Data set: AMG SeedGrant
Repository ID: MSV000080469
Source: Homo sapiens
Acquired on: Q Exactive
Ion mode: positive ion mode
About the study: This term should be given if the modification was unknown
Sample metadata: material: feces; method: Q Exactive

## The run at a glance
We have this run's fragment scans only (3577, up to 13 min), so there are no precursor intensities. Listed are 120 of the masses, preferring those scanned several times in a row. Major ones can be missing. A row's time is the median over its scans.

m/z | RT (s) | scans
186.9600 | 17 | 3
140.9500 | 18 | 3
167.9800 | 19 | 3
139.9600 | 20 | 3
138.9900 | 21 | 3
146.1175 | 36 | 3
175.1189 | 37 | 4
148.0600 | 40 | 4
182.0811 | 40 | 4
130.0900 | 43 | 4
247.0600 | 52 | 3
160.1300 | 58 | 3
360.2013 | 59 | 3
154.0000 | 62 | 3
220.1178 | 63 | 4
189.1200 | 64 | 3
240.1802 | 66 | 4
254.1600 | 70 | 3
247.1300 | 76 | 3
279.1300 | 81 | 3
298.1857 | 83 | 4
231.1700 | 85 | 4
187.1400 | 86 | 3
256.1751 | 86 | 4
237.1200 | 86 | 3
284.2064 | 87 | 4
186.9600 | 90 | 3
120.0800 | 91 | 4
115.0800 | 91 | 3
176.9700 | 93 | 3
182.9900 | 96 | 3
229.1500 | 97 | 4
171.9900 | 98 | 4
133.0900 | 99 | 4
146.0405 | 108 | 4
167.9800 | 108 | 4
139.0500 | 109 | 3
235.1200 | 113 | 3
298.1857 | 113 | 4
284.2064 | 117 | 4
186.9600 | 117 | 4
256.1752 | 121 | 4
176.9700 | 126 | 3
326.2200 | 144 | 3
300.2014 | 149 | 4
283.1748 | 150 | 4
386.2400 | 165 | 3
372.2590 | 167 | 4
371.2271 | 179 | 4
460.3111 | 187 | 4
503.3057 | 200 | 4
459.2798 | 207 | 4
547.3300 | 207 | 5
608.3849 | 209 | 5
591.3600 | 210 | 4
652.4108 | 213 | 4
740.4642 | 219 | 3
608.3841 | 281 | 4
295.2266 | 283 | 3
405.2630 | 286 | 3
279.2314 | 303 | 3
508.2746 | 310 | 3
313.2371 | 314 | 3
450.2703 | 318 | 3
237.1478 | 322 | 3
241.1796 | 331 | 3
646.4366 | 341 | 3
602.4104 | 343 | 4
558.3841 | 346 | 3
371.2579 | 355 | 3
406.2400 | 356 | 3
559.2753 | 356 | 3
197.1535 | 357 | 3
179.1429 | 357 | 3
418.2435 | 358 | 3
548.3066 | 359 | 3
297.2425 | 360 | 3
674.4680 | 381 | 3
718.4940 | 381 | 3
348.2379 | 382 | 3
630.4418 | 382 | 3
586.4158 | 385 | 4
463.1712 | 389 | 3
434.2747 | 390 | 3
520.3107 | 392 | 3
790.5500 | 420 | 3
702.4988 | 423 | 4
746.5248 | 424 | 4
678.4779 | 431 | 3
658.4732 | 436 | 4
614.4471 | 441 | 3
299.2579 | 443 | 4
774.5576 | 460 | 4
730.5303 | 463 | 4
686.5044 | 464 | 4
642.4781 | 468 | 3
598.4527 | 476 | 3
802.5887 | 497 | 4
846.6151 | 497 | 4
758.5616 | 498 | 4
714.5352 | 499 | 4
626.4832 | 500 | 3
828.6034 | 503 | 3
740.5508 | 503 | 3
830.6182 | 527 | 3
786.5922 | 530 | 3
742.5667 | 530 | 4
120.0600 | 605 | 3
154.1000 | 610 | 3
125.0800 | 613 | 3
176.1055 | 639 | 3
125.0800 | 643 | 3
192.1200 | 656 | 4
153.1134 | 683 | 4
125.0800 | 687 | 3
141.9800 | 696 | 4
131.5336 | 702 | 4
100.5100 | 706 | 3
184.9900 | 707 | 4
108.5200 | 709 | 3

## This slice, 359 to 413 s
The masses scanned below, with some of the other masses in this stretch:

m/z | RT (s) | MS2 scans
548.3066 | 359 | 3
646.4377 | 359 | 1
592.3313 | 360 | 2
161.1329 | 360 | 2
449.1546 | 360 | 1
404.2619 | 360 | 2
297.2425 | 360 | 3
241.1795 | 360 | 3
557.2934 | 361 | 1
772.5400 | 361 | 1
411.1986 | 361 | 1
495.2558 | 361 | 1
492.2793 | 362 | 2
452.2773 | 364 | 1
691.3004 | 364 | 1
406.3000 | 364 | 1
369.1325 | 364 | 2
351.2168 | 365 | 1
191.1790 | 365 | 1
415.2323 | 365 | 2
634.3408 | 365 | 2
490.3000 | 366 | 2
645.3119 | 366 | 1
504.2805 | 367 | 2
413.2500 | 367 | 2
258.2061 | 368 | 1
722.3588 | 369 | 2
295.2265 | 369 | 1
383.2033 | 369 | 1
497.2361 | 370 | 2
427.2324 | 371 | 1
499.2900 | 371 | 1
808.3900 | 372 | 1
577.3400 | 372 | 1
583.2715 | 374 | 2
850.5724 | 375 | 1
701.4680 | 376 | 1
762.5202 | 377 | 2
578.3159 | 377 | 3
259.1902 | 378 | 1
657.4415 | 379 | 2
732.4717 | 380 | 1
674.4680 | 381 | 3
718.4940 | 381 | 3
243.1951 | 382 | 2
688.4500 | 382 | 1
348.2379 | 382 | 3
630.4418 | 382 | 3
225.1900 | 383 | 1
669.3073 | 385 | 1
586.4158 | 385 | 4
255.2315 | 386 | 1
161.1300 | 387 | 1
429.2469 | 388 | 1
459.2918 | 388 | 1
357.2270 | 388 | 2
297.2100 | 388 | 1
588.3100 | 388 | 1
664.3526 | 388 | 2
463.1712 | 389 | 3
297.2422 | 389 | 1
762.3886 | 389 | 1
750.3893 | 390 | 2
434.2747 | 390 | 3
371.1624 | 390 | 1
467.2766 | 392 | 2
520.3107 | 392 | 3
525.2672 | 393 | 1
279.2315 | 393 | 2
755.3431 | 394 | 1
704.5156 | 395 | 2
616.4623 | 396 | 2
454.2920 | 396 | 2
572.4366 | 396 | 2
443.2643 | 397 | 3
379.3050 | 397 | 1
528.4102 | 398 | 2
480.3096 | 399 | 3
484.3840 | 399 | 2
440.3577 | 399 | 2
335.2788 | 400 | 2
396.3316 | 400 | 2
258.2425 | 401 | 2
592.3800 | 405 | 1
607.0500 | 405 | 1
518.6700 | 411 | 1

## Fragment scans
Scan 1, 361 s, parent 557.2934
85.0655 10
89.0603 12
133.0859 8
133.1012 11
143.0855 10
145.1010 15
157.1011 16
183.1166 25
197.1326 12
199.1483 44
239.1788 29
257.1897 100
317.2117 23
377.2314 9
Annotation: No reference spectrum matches. Formula: undetermined. Fragments with one fitting formula: 157.1011 C12H13+, 145.1010 C11H13+, 143.0855 C11H11+, 89.0603 C4H9O2+, 85.0655 C5H9O+.

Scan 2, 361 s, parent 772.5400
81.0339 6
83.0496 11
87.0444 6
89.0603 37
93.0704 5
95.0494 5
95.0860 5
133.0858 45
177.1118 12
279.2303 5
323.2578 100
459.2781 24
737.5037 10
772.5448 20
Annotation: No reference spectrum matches. Formula: undetermined. Fragments with one fitting formula: 95.0860 C7H11+, 95.0494 C6H7O+, 93.0704 C7H9+, 89.0603 C4H9O2+, 87.0444 C4H7O2+, 83.0496 C5H7O+, 81.0339 C5H5O+.

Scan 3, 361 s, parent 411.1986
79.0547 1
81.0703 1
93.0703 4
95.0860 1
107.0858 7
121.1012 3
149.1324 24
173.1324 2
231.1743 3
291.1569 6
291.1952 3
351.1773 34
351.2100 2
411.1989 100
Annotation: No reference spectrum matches. Formula: undetermined. Fragments with one fitting formula: 149.1324 C11H17+, 121.1012 C9H13+, 107.0858 C8H11+, 93.0703 C7H9+.

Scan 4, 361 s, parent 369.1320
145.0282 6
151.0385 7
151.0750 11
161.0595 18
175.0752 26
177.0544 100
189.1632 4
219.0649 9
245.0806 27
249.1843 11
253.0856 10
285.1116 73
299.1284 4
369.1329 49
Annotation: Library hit: curcumin; C21H20O6; [M+H]+; COc1cc(C=CC(=O)CC(=O)C=Cc2ccc(O)c(OC)c2)ccc1O. Alternative with the same formula: COc1cc(C=CC(=O)C=C(O)C=Cc2ccc(O)c(OC)c2)ccc1O. Belongs to Phenylpropanoids and polyketides / Diarylheptanoids.
Peak assignments:
145.0282 C9H5O2+
151.0385 C8H7O3+
151.0750 C9H11O2+
161.0595 C10H9O2+
175.0752 C11H11O2+
177.0544 C10H9O3+
219.0649 C12H11O4+
245.0806 C14H13O4+
253.0856 C16H13O3+
285.1116 C17H17O4+ (C4H4O2 lost)
299.1284 C18H19O4+ (C3H2O2 lost)
369.1329 C21H21O6+ precursor

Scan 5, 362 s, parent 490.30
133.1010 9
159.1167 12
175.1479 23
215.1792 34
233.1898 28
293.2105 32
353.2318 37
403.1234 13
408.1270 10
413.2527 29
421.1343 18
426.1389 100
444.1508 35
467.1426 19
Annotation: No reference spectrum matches. Formula: undetermined. Fragments with one fitting formula: 159.1167 C12H15+.

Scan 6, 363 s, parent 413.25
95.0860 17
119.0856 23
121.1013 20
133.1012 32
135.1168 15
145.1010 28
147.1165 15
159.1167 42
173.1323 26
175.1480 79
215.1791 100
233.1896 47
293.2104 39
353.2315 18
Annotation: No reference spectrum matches. Formula: undetermined. Fragments with one fitting formula: 173.1323 C13H17+, 159.1167 C12H15+, 147.1165 C11H15+, 145.1010 C11H13+, 135.1168 C10H15+, 121.1013 C9H13+, 119.0856 C9H11+, 95.0860 C7H11+.

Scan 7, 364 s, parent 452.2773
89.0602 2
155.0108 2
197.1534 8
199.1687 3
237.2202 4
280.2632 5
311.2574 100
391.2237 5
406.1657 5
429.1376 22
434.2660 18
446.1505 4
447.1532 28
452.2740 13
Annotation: Level 3: LPE 16:1 | C21H42NO7P | [M+H]+.
Peak assignments:
197.1534 C12H21O2+
280.2632 C18H34NO+
311.2574 C19H35O3+
391.2237 C19H36O6P+ (C2H7NO lost)
434.2660 C21H41NO6P+ (H2O lost)
452.2740 C21H43NO7P+ precursor

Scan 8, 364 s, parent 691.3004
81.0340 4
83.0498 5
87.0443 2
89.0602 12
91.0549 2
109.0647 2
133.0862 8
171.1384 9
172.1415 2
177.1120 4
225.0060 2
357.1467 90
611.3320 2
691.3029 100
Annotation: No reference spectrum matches. Formula: undetermined. Fragments with one fitting formula: 171.1384 C10H19O2+, 89.0602 C4H9O2+, 83.0498 C5H7O+.

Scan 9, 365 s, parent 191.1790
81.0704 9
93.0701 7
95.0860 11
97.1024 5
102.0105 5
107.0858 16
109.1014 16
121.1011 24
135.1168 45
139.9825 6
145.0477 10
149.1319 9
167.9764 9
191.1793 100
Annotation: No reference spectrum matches. Formula: undetermined. Fragments with one fitting formula: 149.1319 C11H17+, 135.1168 C10H15+, 121.1011 C9H13+, 109.1014 C8H13+, 107.0858 C8H11+, 95.0860 C7H11+, 93.0701 C7H9+, 81.0704 C6H9+.

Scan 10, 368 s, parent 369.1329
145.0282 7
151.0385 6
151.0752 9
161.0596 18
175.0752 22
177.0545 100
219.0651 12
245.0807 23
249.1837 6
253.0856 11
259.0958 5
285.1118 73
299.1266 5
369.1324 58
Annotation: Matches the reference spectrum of curcumin. Formula C21H20O6, ion [M+H]+, structure C(C(=O)C=Cc1ccc(O)c(OC)c1)C(=O)C=Cc1ccc(O)c(OC)c1. Alternative with the same formula: COc1cc(C=CC(=O)C=C(O)C=Cc2ccc(O)c(OC)c2)ccc1O.
Peak assignments:
145.0282 C9H5O2+
151.0385 C8H7O3+
151.0752 C9H11O2+
161.0596 C10H9O2+
175.0752 C11H11O2+
177.0545 C10H9O3+
219.0651 C12H11O4+
245.0807 C14H13O4+
253.0856 C16H13O3+
259.0958 C15H15O4+
285.1118 C17H17O4+ (C4H4O2 lost)
299.1266 C18H19O4+ (C3H2O2 lost)
369.1324 C21H21O6+ precursor

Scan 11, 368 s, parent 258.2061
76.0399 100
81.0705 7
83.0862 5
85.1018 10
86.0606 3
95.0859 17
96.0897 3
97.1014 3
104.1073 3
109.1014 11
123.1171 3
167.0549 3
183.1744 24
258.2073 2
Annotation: Tentative: N-Lauroylglycine (C14H27NO3, [M+H]+), CCCCCCCCCCCC(=O)NCC(=O)O, or a close isomer. Branching and double-bond position are not determined by this spectrum. Compound class: Carboxylic acids and derivatives.
Peak assignments:
76.0399 C2H6NO2+
81.0705 C6H9+
83.0862 C6H11+
85.1018 C6H13+
95.0859 C7H11+
109.1014 C8H13+
123.1171 C9H15+
183.1744 C12H23O+ (C2H5NO2 lost)
258.2073 C14H28NO3+ precursor

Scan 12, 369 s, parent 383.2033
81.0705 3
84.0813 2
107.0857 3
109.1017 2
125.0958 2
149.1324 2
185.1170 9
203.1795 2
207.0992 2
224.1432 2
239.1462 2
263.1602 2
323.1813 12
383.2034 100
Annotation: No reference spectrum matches. Formula: undetermined. Fragments with one fitting formula: 149.1324 C11H17+, 109.1017 C8H13+, 107.0857 C8H11+, 84.0813 C5H10N+, 81.0705 C6H9+.

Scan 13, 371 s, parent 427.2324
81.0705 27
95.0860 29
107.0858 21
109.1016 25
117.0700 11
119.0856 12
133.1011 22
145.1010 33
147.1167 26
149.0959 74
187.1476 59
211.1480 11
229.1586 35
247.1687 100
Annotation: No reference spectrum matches. Formula: undetermined. Fragments with one fitting formula: 147.1167 C11H15+, 145.1010 C11H13+, 119.0856 C9H11+, 117.0700 C9H9+, 109.1016 C8H13+, 107.0858 C8H11+, 95.0860 C7H11+, 81.0705 C6H9+.

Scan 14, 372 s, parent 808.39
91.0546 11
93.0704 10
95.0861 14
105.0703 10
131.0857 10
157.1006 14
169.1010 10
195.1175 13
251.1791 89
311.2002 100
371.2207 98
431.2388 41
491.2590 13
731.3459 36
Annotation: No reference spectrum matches. Formula: undetermined. Fragments with one fitting formula: 169.1010 C13H13+, 157.1006 C12H13+, 131.0857 C10H11+, 105.0703 C8H9+, 95.0861 C7H11+, 93.0704 C7H9+, 91.0546 C7H7+.

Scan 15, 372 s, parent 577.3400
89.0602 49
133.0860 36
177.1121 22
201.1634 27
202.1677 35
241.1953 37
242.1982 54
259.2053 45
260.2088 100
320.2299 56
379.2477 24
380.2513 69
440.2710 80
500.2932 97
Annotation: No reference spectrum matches. Formula: undetermined. Fragments with one fitting formula: 89.0602 C4H9O2+.

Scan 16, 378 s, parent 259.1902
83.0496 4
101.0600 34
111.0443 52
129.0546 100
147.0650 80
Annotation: Neutral formula C14H26O4 ([M+H]+); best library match dibutyladipate, SMILES CCCCOC(=O)CCCCC(=O)OCCCC. Belongs to Fatty Acyls.
Peak assignments:
83.0496 C5H7O+
101.0600 C5H9O2+
111.0443 C6H7O2+
129.0546 C6H9O3+
147.0650 C6H11O4+

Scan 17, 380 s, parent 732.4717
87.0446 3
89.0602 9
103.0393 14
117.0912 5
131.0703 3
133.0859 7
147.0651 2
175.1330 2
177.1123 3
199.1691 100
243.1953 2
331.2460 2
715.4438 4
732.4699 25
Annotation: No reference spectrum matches. Formula: undetermined. Fragments with one fitting formula: 103.0393 C4H7O3+, 89.0602 C4H9O2+.

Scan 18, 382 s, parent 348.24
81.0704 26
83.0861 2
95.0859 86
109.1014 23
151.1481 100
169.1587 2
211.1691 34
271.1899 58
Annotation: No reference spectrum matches. Formula: undetermined. Fragments with one fitting formula: 151.1481 C11H19+, 109.1014 C8H13+, 95.0859 C7H11+, 81.0704 C6H9+.

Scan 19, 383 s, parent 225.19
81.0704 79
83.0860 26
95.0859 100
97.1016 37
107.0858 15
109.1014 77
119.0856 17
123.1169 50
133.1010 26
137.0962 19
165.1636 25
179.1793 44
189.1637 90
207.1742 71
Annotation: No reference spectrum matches. Formula: undetermined.

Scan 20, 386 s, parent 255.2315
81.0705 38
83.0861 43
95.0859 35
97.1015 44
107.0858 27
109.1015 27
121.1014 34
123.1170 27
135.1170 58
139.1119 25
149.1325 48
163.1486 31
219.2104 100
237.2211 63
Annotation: C16H32O3, seen as [M+H-H2O]+. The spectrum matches 16-hydroxypalmitic acid, O=C(O)CCCCCCCCCCCCCCCO (MSI level 2). Chain isomers are possible.
Peak assignments:
81.0705 C6H9+
83.0861 C6H11+
95.0859 C7H11+
97.1015 C7H13+
107.0858 C8H11+
109.1015 C8H13+
121.1014 C9H13+
123.1170 C9H15+
135.1170 C10H15+
139.1119 C9H15O+
219.2104 C16H27+ (2 H2O lost)
237.2211 C16H29O+ (H2O lost)

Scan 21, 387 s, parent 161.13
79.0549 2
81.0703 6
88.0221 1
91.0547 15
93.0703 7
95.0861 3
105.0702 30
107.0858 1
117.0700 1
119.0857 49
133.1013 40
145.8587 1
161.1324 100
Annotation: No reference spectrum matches. Formula: undetermined. Fragments with one fitting formula: 95.0861 C7H11+, 81.0703 C6H9+.

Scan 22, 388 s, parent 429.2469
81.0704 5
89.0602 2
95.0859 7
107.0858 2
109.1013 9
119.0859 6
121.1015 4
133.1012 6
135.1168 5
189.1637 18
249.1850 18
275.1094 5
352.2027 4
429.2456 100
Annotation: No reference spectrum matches. Formula: undetermined. Fragments with one fitting formula: 135.1168 C10H15+, 121.1015 C9H13+, 119.0859 C9H11+, 109.1013 C8H13+, 107.0858 C8H11+, 95.0859 C7H11+, 89.0602 C4H9O2+, 81.0704 C6H9+.

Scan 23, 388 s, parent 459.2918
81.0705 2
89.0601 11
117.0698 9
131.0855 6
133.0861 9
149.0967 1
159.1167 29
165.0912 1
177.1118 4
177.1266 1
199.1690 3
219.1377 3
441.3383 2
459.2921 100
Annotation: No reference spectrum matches. Formula: undetermined. Fragments with one fitting formula: 159.1167 C12H15+, 131.0855 C10H11+, 117.0698 C9H9+, 89.0601 C4H9O2+, 81.0705 C6H9+.

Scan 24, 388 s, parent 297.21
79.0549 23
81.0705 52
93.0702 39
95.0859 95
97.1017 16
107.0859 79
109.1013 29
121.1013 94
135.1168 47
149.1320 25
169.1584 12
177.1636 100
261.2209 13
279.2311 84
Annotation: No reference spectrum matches. Formula: undetermined. Fragments with one fitting formula: 149.1320 C11H17+, 135.1168 C10H15+, 121.1013 C9H13+, 109.1013 C8H13+, 107.0859 C8H11+, 97.1017 C7H13+, 95.0859 C7H11+, 93.0702 C7H9+, 81.0705 C6H9+, 79.0549 C6H7+.

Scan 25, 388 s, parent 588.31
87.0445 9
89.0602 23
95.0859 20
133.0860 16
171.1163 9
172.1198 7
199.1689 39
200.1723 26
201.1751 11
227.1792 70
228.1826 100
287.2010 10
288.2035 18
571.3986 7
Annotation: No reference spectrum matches. Formula: undetermined. Fragments with one fitting formula: 171.1163 C13H15+, 95.0859 C7H11+, 89.0602 C4H9O2+, 87.0445 C4H7O2+.

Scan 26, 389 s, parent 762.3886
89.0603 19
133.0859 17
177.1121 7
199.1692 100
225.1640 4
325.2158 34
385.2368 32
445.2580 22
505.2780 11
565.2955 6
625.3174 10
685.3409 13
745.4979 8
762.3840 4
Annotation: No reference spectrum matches. Formula: undetermined. Fragments with one fitting formula: 89.0603 C4H9O2+.

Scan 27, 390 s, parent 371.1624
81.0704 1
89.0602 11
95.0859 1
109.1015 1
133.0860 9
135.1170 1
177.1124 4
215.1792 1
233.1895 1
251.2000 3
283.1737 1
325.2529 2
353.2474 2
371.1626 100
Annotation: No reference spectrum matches. Formula: undetermined. Fragments with one fitting formula: 135.1170 C10H15+, 109.1015 C8H13+, 95.0859 C7H11+, 89.0602 C4H9O2+, 81.0704 C6H9+.

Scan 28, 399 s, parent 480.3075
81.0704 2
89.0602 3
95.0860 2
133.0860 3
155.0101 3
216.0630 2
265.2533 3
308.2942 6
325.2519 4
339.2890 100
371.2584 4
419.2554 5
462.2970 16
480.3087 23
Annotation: Fragments are those of a lysophosphatidylethanolamine. Mass fits LPE 18:1, C23H46NO7P, as [M+H]+.
Peak assignments:
308.2942 C20H38NO+
325.2519 C16H38O4P+
339.2890 C21H39O3+
419.2554 C21H40O6P+ (C2H7NO lost)
462.2970 C23H45NO6P+ (H2O lost)
480.3087 C23H47NO7P+ precursor

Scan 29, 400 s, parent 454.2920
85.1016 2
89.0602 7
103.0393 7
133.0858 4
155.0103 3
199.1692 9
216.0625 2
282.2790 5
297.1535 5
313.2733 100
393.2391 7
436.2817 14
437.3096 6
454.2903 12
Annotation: lysophosphatidylethanolamine; LPE 16:0; C21H44NO7P; [M+H]+.
Peak assignments:
89.0602 C4H9O2+
103.0393 C4H7O3+
199.1692 C12H23O2+
282.2790 C18H36NO+
313.2733 C19H37O3+
393.2391 C19H38O6P+ (C2H7NO lost)
436.2817 C21H43NO6P+ (H2O lost)
454.2903 C21H45NO7P+ precursor

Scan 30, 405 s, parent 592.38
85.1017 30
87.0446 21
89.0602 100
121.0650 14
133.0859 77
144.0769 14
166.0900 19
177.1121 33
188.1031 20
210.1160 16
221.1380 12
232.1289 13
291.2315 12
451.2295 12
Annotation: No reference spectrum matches. Formula: undetermined. Fragments with one fitting formula: 144.0769 C5H10N3O2+, 121.0650 C8H9O+, 89.0602 C4H9O2+, 87.0446 C4H7O2+, 85.1017 C6H13+.

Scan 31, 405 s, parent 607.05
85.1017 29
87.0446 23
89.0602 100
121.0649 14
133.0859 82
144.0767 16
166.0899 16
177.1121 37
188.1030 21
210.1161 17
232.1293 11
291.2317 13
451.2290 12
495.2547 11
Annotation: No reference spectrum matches. Formula: undetermined. Fragments with one fitting formula: 144.0767 C5H10N3O2+, 121.0649 C8H9O+, 89.0602 C4H9O2+, 87.0446 C4H7O2+, 85.1017 C6H13+.

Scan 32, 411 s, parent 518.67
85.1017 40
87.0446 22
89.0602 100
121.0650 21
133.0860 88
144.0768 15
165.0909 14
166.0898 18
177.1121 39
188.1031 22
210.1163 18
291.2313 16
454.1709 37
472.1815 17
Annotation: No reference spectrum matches. Formula: undetermined. Fragments with one fitting formula: 144.0768 C5H10N3O2+, 121.0650 C8H9O+, 89.0602 C4H9O2+, 87.0446 C4H7O2+, 85.1017 C6H13+.

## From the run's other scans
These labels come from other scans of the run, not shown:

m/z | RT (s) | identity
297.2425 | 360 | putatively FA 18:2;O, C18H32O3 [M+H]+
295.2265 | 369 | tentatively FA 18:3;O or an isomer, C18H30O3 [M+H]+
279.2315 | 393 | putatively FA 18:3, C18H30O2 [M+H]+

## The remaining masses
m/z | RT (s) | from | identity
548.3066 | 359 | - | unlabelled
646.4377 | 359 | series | likely a PEG-type polymer or detergent, one of a series with steps of C2H4O
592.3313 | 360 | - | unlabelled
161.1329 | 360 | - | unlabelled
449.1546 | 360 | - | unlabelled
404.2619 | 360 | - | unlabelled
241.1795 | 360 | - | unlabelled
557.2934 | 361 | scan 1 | unlabelled
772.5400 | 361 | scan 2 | unlabelled
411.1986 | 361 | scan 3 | unlabelled
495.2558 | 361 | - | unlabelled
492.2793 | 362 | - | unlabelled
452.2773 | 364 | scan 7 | LPE 16:1, C21H42NO7P [M+H]+
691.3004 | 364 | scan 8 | unlabelled
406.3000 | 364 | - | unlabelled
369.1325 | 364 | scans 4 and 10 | putatively curcumin or an isomer, C21H20O6 [M+H]+
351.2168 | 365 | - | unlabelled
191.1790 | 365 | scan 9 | unlabelled
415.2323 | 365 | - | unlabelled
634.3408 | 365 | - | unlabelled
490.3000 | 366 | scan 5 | unlabelled
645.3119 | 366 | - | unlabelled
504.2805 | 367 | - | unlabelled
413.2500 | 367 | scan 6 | unlabelled
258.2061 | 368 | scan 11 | tentatively N-Lauroylglycine or an isomer, C14H27NO3 [M+H]+
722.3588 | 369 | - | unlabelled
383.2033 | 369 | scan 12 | unlabelled
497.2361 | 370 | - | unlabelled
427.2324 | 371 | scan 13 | unlabelled
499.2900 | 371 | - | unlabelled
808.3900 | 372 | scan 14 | unlabelled
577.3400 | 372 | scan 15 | unlabelled
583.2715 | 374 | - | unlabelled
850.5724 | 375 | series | likely a PEG-type polymer or detergent, one of a series with steps of C2H4O
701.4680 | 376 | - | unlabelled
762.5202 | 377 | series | likely a PEG-type polymer or detergent, one of a series with steps of C2H4O
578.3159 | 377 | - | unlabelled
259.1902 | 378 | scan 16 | putatively dibutyladipate, C14H26O4 [M+H]+, usually a lab contaminant
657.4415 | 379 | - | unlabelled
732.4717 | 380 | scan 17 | unlabelled
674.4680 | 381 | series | likely a PEG-type polymer or detergent, one of a series with steps of C2H4O
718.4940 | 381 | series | likely a PEG-type polymer or detergent, one of a series with steps of C2H4O
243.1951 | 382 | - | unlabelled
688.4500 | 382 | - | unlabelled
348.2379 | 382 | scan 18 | unlabelled
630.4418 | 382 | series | likely a PEG-type polymer or detergent, one of a series with steps of C2H4O
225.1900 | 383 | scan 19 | unlabelled
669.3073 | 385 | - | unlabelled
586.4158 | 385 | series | likely a PEG-type polymer or detergent, one of a series with steps of C2H4O
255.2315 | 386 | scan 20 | putatively 16-hydroxypalmitic acid or an isomer, C16H32O3 [M+H-H2O]+
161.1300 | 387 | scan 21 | unlabelled
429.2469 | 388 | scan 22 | unlabelled
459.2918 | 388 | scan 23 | unlabelled
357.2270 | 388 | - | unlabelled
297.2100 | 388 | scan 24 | unlabelled
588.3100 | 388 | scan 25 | unlabelled
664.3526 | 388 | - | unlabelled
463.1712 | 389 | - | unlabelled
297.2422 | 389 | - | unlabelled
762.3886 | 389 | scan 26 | unlabelled
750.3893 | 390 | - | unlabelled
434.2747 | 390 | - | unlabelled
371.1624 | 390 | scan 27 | unlabelled
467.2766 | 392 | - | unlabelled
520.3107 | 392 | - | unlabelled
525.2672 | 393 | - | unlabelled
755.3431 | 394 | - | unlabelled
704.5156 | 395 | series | likely a PEG-type polymer or detergent, one of a series with steps of C2H4O
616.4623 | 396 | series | likely a PEG-type polymer or detergent, one of a series with steps of C2H4O
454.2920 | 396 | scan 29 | LPE 16:0, C21H44NO7P [M+H]+
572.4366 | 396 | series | likely a PEG-type polymer or detergent, one of a series with steps of C2H4O
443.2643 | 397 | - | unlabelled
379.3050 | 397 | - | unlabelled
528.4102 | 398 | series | likely a PEG-type polymer or detergent, one of a series with steps of C2H4O
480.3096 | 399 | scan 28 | LPE 18:1, C23H46NO7P [M+H]+
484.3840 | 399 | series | likely a PEG-type polymer or detergent, one of a series with steps of C2H4O
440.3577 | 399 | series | likely a PEG-type polymer or detergent, one of a series with steps of C2H4O
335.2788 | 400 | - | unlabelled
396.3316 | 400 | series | likely a PEG-type polymer or detergent, one of a series with steps of C2H4O
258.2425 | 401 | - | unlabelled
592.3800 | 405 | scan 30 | unlabelled
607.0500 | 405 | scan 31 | unlabelled
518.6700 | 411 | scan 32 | unlabelled